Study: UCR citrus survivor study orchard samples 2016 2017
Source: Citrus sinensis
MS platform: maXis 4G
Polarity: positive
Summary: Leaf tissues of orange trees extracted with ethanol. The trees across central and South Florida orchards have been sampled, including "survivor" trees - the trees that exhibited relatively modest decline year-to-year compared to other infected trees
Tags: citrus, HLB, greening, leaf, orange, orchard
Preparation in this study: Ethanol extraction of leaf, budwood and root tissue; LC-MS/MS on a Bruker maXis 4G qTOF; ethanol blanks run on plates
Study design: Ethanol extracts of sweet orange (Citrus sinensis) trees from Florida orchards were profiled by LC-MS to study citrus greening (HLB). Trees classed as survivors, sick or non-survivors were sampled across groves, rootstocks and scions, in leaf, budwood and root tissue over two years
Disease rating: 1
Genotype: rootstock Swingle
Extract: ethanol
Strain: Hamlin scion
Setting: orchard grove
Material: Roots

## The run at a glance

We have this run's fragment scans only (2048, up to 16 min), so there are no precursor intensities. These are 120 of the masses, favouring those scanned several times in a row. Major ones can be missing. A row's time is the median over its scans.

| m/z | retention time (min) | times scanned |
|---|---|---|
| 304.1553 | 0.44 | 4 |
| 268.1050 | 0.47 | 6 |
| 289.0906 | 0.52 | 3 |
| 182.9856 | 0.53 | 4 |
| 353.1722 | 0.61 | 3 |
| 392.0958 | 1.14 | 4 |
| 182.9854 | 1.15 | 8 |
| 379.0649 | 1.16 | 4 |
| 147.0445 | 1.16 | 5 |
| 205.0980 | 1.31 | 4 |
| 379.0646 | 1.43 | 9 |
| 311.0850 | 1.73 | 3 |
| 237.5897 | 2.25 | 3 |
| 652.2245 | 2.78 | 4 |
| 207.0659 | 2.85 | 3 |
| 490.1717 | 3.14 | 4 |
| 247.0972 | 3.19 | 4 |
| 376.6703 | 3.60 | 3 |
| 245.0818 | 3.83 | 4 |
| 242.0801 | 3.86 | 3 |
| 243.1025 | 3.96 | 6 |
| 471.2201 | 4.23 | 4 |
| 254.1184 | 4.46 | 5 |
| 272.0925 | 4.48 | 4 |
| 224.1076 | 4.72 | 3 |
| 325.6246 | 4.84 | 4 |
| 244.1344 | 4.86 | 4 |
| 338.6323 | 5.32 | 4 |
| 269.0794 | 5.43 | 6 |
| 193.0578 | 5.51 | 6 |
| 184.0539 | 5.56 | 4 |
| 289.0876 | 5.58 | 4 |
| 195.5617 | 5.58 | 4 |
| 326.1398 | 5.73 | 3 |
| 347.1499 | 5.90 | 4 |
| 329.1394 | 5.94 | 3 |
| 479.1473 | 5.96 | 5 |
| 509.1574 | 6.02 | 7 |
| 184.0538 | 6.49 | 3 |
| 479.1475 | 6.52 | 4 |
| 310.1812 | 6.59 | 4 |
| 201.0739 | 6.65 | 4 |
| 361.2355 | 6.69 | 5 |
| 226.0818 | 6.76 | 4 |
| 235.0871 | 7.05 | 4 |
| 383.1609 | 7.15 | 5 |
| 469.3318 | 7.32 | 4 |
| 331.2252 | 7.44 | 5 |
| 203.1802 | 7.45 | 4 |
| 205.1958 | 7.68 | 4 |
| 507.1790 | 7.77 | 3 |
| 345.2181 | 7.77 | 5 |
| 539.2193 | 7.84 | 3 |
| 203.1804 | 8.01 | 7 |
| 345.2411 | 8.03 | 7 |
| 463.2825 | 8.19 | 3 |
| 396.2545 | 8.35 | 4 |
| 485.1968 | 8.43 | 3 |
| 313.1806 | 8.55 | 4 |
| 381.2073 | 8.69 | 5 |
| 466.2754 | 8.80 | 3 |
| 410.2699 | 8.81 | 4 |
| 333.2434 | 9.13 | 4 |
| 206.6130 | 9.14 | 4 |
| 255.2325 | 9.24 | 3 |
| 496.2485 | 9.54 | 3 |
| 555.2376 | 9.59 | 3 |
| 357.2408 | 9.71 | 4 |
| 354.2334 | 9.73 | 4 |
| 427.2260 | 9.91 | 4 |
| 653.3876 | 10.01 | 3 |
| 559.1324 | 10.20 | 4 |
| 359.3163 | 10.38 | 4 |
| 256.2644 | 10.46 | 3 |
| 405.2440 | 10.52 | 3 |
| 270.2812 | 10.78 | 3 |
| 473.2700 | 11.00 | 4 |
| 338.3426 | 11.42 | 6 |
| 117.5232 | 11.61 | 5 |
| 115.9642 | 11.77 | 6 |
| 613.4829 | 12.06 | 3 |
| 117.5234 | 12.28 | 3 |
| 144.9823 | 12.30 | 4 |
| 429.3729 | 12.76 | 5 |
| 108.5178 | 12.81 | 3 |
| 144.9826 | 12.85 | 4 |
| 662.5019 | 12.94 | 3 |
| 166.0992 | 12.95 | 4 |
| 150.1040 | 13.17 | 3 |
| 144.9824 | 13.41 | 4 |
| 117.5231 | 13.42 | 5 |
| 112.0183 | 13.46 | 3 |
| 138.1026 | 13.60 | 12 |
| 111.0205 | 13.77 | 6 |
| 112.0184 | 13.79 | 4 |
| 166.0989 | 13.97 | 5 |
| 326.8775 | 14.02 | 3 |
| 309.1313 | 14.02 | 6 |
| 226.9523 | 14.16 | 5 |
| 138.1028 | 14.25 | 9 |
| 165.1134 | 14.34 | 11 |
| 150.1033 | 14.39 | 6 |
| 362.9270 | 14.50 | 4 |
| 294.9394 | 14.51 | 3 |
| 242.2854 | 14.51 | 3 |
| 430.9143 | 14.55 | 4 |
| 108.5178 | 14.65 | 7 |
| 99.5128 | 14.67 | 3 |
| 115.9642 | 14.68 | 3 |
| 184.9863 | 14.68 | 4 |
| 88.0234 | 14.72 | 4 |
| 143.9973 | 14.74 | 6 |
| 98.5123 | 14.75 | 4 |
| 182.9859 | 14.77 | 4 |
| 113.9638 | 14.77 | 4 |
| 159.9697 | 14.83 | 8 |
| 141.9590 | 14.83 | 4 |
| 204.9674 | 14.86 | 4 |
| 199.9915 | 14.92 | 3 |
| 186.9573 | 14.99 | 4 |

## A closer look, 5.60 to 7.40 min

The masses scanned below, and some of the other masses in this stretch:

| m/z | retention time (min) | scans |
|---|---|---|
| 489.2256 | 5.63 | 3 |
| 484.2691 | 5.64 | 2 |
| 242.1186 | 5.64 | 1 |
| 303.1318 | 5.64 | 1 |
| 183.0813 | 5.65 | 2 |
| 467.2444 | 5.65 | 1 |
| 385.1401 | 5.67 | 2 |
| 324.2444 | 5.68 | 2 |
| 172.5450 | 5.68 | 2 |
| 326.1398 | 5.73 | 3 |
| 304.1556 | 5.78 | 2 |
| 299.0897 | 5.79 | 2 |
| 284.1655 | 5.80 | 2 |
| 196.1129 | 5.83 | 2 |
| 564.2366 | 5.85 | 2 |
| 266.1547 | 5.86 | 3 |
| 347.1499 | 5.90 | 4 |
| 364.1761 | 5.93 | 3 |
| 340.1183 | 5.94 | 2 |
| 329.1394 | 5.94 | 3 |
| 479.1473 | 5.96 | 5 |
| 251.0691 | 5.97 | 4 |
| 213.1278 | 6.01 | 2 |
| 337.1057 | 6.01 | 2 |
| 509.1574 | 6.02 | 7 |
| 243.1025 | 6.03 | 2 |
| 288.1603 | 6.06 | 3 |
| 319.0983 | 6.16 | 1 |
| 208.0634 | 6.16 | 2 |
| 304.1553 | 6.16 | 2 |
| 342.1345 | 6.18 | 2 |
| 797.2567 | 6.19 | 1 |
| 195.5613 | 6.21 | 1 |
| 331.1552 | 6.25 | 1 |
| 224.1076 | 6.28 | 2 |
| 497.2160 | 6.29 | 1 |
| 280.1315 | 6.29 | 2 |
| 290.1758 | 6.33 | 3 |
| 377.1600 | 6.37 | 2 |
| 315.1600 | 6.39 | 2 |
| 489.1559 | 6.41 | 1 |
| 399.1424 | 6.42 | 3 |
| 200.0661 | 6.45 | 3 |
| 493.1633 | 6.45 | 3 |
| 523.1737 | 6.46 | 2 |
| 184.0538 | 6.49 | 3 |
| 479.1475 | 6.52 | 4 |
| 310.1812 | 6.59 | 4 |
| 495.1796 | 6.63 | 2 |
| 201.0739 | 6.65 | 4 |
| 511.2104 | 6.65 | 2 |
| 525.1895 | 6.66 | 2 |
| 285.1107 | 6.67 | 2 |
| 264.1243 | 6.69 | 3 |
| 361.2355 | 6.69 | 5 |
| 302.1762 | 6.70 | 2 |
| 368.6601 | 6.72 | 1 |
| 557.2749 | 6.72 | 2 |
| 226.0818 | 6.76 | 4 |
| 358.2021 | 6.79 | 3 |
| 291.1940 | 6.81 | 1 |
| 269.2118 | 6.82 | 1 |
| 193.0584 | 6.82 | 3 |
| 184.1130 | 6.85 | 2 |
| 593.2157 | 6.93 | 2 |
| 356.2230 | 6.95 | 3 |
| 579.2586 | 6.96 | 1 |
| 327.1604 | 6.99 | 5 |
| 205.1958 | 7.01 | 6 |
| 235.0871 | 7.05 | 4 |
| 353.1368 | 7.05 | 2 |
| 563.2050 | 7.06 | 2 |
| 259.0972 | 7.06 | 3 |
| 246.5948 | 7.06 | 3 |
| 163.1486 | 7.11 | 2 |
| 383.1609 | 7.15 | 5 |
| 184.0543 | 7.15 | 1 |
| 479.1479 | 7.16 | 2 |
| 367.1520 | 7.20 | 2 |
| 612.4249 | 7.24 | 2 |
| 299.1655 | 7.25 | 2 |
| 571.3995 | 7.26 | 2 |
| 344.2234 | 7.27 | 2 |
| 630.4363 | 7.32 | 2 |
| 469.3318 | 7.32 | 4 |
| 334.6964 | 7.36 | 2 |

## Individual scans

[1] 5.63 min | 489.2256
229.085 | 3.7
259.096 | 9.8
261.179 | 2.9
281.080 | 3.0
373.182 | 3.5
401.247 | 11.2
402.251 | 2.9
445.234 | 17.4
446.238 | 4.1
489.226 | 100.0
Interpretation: Ion C28H34NaO6+, likely [M+Na]+ of C28H34O6; structure open. This scan alone may not settle the call.
Annotated peaks:
- 373.182 C25H25O3+
- 445.234 C27H34NaO4+
- 489.226 C28H34NaO6+ (precursor)

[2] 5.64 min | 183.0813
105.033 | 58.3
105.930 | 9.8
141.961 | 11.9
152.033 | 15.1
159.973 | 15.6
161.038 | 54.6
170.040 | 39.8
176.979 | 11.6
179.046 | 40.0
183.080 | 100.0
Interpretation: Ion formula C13H11O+; adduct and structure open. This scan alone may not settle the call. Some main peaks are unassigned, so the spectrum may be mixed.

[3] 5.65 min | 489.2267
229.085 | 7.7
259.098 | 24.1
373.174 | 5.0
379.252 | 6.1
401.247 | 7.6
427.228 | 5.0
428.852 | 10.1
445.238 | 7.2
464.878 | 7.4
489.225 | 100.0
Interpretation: Ion formula C28H34NaO6+; adduct and structure open. This scan alone may not settle the call.

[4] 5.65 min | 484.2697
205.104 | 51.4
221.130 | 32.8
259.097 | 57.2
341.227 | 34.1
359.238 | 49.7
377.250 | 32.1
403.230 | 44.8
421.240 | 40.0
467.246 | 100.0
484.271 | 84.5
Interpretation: Elutes with scan 1, and together they fit one molecule, C28H34O6, as [M+Na]+ there and [M+NH4]+ here. So this ion is probably C28H38NO6+.
Annotated peaks:
- 259.097 C15H15O4+
- 341.227 C26H29+
- 359.238 C26H31O+
- 377.250 C26H33O2+
- 403.230 C27H31O3+
- 421.240 C27H33O4+
- 467.246 C28H35O6+
- 484.271 C28H38NO6+ (precursor)

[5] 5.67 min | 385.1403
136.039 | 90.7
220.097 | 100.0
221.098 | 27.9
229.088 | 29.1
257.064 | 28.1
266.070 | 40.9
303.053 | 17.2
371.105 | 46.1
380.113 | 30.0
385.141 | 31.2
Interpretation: Ion formula probably C20H21N2O6+.
Annotated peaks:
- 136.039 C7H6NO2+
- 220.097 C12H14NO3+
- 229.088 C14H13O3+
- 385.141 C20H21N2O6+ (precursor)

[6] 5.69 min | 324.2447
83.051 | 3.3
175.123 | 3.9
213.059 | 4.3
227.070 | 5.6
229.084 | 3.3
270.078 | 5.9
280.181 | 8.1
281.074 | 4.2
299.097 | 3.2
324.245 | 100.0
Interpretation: Ion formula probably C21H30N3+. This scan alone may not settle the call.

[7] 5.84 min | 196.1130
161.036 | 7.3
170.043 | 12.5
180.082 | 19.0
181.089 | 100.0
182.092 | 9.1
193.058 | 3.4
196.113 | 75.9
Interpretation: Ion formula probably C14H14N+. May be an in-source fragment.
Annotated peaks:
- 180.082 C13H10N+
- 196.113 C14H14N+ (precursor)

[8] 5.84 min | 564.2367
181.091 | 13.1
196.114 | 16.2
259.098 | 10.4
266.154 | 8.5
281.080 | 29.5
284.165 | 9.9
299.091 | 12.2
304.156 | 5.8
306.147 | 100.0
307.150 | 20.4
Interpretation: Formula candidates: C35H34NO6+ 0.14. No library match.

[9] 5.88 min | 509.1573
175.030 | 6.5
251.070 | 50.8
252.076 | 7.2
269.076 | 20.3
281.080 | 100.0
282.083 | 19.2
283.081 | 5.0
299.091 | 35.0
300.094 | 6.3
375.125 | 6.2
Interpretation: Ion C29H26NaO7+, likely [M+Na]+ of C29H26O7; structure open. This scan alone may not settle the call.
Annotated peaks:
- 375.125 C23H19O5+

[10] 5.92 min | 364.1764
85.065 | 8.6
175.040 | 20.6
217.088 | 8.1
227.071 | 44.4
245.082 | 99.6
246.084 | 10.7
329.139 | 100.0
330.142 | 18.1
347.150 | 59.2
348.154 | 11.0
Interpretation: [M+NH4]+ of C19H22O6; a weak lead is CC(C)CC(=O)OC1C(O)c2c(ccc3ccc(=O)oc23)OC1(C)C or something close to it. Class: Coumarins and derivatives.
Annotated peaks:
- 85.065 C5H9O+
- 175.040 C10H7O3+
- 245.082 C14H13O4+
- 329.139 C19H21O5+
- 347.150 C19H23O6+
Structure candidates for C19H22O6 [M+NH4]+, most likely first:
- CC(C)CC(=O)OC1C(O)c2c(ccc3ccc(=O)oc23)OC1(C)C: 0.34
- CC(C)CC(=O)OC1c2c(ccc3ccc(=O)oc23)OC(C)(C)C1O: 0.08
- CCC(C)C(=O)OC1C(O)c2c(ccc3ccc(=O)oc23)OC1(C)C: 0.06
- CCC(C)C(=O)OC1c2c(ccc3ccc(=O)oc23)OC(C)(C)C1O: 0.03
- something else: 0.49

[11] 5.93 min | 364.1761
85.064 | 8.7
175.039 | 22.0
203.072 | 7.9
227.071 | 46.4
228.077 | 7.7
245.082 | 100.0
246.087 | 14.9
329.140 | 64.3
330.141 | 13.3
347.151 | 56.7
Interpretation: [M+NH4]+ of C19H22O6; a weak lead is CC(C)CC(=O)OC1C(O)c2c(ccc3ccc(=O)oc23)OC1(C)C or something close to it. Class: Coumarins and derivatives.
Annotated peaks:
- 85.064 C5H9O+
- 175.039 C10H7O3+
- 203.072 C12H11O3+
- 245.082 C14H13O4+
- 329.140 C19H21O5+
- 347.151 C19H23O6+
Structure candidates for C19H22O6 [M+NH4]+, most likely first:
- CC(C)CC(=O)OC1C(O)c2c(ccc3ccc(=O)oc23)OC1(C)C: 0.34
- CC(C)CC(=O)OC1c2c(ccc3ccc(=O)oc23)OC(C)(C)C1O: 0.08
- CCC(C)C(=O)OC1C(O)c2c(ccc3ccc(=O)oc23)OC1(C)C: 0.06
- CCC(C)C(=O)OC1c2c(ccc3ccc(=O)oc23)OC(C)(C)C1O: 0.03
- something else: 0.49

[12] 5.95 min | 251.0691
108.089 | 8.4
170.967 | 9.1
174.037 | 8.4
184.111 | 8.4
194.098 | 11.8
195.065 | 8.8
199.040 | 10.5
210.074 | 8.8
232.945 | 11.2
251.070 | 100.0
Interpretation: Ion formula probably C14H12NaO3+. This ion alone may not settle the call.

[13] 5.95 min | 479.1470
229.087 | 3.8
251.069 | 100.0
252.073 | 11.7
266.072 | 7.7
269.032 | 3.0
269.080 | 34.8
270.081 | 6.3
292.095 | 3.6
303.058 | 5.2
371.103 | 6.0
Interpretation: Ion formula C28H24NaO6+; adduct and structure open. This scan alone may not settle the call.
Annotated peaks:
- 371.103 C25H16NaO2+

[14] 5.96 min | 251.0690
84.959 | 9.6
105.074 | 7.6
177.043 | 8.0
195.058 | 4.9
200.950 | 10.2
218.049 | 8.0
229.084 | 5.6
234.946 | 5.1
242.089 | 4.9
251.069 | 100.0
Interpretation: Ion formula C14H12NaO3+; adduct and structure open. This ion alone may not settle the call.

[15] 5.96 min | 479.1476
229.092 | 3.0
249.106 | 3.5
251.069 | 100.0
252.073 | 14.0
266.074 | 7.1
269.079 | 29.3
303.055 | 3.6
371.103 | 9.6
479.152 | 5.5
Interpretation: Ion formula C28H24NaO6+; adduct and structure open. This scan alone may not settle the call.
Annotated peaks:
- 371.103 C25H16NaO2+
- 479.152 C28H24NaO6+ (precursor)

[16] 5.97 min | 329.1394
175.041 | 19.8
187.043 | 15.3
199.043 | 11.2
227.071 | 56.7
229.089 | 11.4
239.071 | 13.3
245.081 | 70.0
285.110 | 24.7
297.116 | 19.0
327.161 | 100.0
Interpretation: Appears at about the same time as scan 10, and together they fit one molecule, C19H22O6, as [M+NH4]+ there and [M+H-H2O]+ here. So this ion is probably C19H21O5+.

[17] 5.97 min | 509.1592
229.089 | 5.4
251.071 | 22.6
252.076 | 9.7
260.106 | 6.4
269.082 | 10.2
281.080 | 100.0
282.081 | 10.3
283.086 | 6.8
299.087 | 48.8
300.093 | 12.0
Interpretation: Ion C29H26NaO7+, likely [M+Na]+ of C29H26O7; structure open. This scan alone may not settle the call.
Annotated peaks:
- 251.071 C16H11O3+
- 269.082 C16H13O4+

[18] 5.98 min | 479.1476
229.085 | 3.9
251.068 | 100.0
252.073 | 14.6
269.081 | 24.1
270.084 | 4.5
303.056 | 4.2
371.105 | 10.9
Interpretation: Ion formula C28H24NaO6+; adduct and structure open. This scan alone may not settle the call.
Annotated peaks:
- 251.068 C14H12NaO3+

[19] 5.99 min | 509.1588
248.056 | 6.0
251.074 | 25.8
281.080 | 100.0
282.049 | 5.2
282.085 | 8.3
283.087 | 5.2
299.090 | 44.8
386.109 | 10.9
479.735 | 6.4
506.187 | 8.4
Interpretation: Ion C29H26NaO7+, likely [M+Na]+ of C29H26O7; structure open. This scan alone may not settle the call.

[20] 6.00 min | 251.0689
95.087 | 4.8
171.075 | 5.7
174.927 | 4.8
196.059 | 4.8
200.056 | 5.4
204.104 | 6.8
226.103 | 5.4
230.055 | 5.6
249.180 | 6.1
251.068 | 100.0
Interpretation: Ion formula probably C14H12NaO3+. This ion alone may not settle the call.

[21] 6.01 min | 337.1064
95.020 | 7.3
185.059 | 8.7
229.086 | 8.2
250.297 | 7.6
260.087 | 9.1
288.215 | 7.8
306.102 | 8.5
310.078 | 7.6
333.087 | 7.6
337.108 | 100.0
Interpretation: Ion formula probably C18H18NaO5+. This ion alone may not settle the call.

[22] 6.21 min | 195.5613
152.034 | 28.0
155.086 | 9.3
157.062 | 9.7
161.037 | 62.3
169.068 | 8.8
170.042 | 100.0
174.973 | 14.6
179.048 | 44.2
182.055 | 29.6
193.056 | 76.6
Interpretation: Formula: undetermined. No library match.

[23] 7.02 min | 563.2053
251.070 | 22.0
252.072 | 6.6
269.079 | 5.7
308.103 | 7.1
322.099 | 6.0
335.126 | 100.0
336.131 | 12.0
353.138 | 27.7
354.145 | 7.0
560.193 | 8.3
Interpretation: Ion C33H32NaO7+, likely [M+Na]+ of C33H32O7; structure open.

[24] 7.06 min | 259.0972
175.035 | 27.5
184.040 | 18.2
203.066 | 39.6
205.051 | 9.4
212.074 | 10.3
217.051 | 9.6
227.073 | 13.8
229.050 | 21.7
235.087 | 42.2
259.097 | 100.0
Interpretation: Ion C15H15O4+, likely [M+H]+ of C15H14O4; structure open.

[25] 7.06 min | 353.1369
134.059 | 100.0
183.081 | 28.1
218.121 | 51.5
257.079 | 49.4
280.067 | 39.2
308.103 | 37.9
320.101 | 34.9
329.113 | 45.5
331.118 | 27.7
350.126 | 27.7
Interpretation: Ion formula probably C21H21O5+. This scan alone may not settle the call. Some main peaks are unassigned, so the spectrum may be mixed.

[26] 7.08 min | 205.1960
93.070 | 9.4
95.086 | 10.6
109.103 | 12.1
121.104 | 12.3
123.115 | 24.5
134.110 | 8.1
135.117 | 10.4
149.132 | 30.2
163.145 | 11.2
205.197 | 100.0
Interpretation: Ion formula C15H25+; adduct and structure open.

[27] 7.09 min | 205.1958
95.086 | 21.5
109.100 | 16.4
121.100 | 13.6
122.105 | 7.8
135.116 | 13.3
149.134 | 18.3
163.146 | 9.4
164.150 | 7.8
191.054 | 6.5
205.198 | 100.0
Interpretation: Mass differences fit C4H8 to 149.134. By mass alone: 149.134 C11H17+, 95.086 C7H11+. Formula: undetermined. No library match.

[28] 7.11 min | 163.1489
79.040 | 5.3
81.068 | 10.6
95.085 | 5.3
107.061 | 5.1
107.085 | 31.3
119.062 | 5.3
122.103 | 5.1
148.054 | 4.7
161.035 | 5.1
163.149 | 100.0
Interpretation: Ion formula probably C12H19+.

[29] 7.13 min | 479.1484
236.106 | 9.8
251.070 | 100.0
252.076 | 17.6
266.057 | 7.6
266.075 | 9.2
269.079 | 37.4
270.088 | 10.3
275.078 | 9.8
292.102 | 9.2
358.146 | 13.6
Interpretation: Ion formula C28H24NaO6+; adduct and structure open. This scan alone may not settle the call.
Annotated peaks:
- 269.079 C14H14NaO4+

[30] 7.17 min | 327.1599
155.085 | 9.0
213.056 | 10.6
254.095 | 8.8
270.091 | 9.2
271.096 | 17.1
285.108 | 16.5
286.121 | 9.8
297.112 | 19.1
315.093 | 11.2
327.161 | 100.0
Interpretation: Ion formula probably C20H23O4+.

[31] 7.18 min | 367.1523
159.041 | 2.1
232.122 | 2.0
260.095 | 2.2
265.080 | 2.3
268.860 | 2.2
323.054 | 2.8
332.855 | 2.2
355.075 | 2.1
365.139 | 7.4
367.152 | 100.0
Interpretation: Ion formula probably C20H24NaO5+. This scan alone may not settle the call.

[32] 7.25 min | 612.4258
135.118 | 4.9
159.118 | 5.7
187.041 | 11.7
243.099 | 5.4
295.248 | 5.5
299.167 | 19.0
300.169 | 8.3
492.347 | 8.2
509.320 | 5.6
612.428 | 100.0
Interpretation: Ion formula probably C37H58NO6+.
Annotated peaks:
- 135.118 C10H15+
- 159.118 C12H15+
- 492.347 C32H46NO3+
- 612.428 C37H58NO6+ (precursor)

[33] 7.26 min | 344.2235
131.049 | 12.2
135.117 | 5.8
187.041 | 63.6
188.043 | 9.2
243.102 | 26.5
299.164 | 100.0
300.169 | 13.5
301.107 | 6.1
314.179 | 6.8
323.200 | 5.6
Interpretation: Ion formula probably C21H30NO3+. This scan alone may not settle the call.
Annotated peaks:
- 131.049 C9H7O+
- 135.117 C10H15+
- 187.041 C11H7O3+
- 243.102 C15H15O3+
- 299.164 C19H23O3+

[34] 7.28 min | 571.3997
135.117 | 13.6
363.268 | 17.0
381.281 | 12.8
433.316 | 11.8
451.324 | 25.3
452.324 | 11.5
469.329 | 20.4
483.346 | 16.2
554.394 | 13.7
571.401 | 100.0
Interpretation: Ion formula probably C35H55O6+. This scan alone may not settle the call.
Annotated peaks:
- 135.117 C10H15+
- 363.268 C26H35O+
- 381.281 C26H37O2+
- 451.324 C30H43O3+
- 469.329 C30H45O4+
- 483.346 C31H47O4+
- 571.401 C35H55O6+ (precursor)
Structure candidates for C35H54O6 [M+H]+, most likely first:
- CCC(C)C(=O)OC1CC(C)(C)CC2C3=CCC4C56CCC(O)(OC5)C(C)(C)C6CCC4(C)C3(C)CCC12C(=O)O: 0.10
- CCC(C)C(=O)OCC1(C)C2CCC3(C)C(CC=C4C5CC(C)(C)CCC5(C(=O)O)CCC43C)C23CCC1(O)OC3: 0.03
- something else: 0.87

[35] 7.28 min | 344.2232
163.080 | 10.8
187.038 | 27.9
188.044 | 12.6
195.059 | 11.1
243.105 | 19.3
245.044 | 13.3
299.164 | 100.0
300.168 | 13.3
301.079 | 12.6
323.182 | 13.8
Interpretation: Ion formula probably C21H30NO3+. This scan alone may not settle the call.
Annotated peaks:
- 187.038 C11H7O3+
- 299.164 C19H23O3+

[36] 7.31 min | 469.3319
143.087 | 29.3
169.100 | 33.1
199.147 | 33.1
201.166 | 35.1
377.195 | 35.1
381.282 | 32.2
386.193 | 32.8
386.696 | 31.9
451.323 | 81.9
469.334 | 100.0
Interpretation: Ion formula C30H45O4+; adduct and structure open.

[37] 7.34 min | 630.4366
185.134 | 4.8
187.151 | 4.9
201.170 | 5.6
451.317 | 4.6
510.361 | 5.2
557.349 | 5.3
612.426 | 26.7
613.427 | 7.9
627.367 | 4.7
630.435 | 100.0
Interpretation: Ion formula probably C37H60NO7+. This ion alone may not settle the call.
Annotated peaks:
- 185.134 C14H17+
- 510.361 C32H48NO4+
- 557.349 C33H49O7+
- 612.426 C37H58NO6+
- 630.435 C37H60NO7+ (precursor)

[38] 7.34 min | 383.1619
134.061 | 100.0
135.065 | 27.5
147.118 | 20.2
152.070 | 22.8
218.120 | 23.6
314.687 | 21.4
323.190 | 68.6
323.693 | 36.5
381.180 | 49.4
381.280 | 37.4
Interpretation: Ion formula probably C21H23N2O5+. This scan alone may not settle the call. Some main peaks are unassigned, so the spectrum may be mixed.

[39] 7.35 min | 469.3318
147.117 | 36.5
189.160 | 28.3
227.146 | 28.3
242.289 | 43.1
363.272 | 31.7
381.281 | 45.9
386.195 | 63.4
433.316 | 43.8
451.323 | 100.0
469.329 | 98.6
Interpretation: Ion formula C30H45O4+; adduct and structure open. Some main peaks are unassigned, so the spectrum may be mixed.

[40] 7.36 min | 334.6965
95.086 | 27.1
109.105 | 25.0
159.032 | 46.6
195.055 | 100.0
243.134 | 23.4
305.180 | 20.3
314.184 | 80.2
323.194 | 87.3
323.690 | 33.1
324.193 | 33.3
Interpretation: By mass alone: 95.086 C7H11+. Formula: undetermined. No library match.

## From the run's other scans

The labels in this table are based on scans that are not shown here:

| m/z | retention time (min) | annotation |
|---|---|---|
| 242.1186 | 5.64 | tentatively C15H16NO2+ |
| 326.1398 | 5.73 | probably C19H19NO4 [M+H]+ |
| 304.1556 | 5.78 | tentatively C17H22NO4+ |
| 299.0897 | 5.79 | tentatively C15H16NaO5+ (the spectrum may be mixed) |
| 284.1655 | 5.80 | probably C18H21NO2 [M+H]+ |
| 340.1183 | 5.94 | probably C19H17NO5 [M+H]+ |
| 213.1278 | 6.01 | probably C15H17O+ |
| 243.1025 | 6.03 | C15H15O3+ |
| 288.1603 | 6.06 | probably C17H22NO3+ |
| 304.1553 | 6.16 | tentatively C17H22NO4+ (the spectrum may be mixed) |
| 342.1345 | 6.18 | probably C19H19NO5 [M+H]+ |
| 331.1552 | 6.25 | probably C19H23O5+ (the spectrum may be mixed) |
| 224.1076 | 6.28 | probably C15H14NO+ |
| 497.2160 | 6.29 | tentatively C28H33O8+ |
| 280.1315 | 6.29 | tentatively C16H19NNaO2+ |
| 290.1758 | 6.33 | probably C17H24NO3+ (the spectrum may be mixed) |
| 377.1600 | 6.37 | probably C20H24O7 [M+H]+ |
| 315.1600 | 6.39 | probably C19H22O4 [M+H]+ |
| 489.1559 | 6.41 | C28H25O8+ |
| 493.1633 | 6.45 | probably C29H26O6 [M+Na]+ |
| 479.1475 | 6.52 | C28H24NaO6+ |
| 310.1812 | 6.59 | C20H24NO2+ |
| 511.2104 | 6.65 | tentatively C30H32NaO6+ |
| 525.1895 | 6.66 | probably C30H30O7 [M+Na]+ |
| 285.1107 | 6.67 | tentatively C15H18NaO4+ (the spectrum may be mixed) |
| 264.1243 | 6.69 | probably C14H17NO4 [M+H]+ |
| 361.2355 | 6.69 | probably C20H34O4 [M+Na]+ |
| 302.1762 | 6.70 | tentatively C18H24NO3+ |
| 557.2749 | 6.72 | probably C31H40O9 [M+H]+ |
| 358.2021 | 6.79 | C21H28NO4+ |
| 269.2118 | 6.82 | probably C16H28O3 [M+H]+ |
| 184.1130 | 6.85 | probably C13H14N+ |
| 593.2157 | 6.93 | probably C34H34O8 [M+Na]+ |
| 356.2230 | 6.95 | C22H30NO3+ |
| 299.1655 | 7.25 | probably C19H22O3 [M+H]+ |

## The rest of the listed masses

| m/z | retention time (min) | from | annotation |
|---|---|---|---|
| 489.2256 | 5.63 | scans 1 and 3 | probably C28H34O6 [M+Na]+ |
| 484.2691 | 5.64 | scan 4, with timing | probably [M+NH4]+ of the molecule that gives 489.2256 (C28H34O6) |
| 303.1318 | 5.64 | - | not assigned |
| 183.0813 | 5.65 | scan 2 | probably C13H11O+ (the spectrum may be mixed) |
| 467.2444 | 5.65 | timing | probably [M+H]+ of the molecule that gives 489.2256 (C28H34O6) |
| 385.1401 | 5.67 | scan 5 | tentatively C20H21N2O6+ |
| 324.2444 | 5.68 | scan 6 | tentatively C21H30N3+ |
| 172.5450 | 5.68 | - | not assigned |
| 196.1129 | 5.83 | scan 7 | tentatively C14H14N+ |
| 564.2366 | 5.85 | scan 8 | not assigned |
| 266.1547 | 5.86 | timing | probably [M+H-H2O]+ of the molecule that gives 284.1655 (C18H21NO2) |
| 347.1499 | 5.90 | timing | probably [M+H]+ of the molecule that gives 364.1761 (C19H22O6) |
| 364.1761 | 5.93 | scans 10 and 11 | tentatively CC(C)CC(=O)OC1C(O)c2c(ccc3ccc(=O)oc23)OC1(C)C or an isomer, C19H22O6 [M+NH4]+ |
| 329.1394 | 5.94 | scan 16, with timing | probably [M+H-H2O]+ of the molecule that gives 364.1761 (C19H22O6) |
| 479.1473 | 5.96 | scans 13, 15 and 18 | probably C28H24NaO6+ |
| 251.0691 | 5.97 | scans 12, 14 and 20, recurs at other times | tentatively C14H12NaO3+ (perhaps background, or a peak's tail) |
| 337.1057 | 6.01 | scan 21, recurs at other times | tentatively C18H18NaO5+ (perhaps background, or a peak's tail) |
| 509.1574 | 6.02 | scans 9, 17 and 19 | probably C29H26O7 [M+Na]+ |
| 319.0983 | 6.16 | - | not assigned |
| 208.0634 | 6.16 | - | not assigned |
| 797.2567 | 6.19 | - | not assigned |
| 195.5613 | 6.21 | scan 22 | not assigned |
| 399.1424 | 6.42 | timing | probably [M+Na]+ of the molecule that gives 377.1600 (C20H24O7) |
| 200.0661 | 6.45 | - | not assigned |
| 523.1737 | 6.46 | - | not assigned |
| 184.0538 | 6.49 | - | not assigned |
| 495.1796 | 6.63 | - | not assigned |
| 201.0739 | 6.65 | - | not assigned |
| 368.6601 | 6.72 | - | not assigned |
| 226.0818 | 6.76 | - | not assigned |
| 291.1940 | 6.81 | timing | probably [M+Na]+ of the molecule that gives 269.2118 (C16H28O3) |
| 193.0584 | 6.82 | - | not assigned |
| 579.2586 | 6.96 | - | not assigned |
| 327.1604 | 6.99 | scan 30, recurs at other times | tentatively C20H23O4+ (perhaps background, or a peak's tail) |
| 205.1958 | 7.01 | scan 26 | probably C15H25+ |
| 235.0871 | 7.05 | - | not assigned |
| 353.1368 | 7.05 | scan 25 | tentatively C21H21O5+ (the spectrum may be mixed) |
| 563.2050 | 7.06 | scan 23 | probably C33H32O7 [M+Na]+ |
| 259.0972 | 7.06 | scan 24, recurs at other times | probably C15H14O4 [M+H]+ (perhaps background, or a peak's tail) |
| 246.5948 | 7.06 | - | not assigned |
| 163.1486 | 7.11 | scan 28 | tentatively C12H19+ |
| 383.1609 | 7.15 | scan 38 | tentatively C21H23N2O5+ (the spectrum may be mixed) |
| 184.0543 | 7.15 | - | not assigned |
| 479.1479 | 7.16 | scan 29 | probably C28H24NaO6+ |
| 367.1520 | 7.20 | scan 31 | tentatively C20H24NaO5+ |
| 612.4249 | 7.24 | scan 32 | tentatively C37H58NO6+ |
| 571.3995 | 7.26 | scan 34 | tentatively C35H55O6+ |
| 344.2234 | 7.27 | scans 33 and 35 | tentatively C21H30NO3+ |
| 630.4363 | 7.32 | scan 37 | tentatively C37H60NO7+ |
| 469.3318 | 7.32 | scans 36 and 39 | probably C30H45O4+ |
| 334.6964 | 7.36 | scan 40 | not assigned |

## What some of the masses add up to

- At 5.63 min, 3 masses probably come from one molecule, C28H34O6: 489.2256 [M+Na]+, 467.2444 [M+H]+ and 484.2691 [M+NH4]+.
- At 5.80 min, 2 masses probably come from one molecule, C18H21NO2: 284.1655 [M+H]+ and 266.1547 [M+H-H2O]+.
- At 5.93 min, 3 masses probably come from one molecule, tentatively CC(C)CC(=O)OC1C(O)c2c(ccc3ccc(=O)oc23)OC1(C)C or an isomer (C19H22O6): 364.1761 [M+NH4]+, 347.1499 [M+H]+ and 329.1394 [M+H-H2O]+.
- At 6.37 min, 2 masses probably come from one molecule, C20H24O7: 377.1600 [M+H]+ and 399.1424 [M+Na]+.
- At 6.82 min, 2 masses probably come from one molecule, C16H28O3: 269.2118 [M+H]+ and 291.1940 [M+Na]+.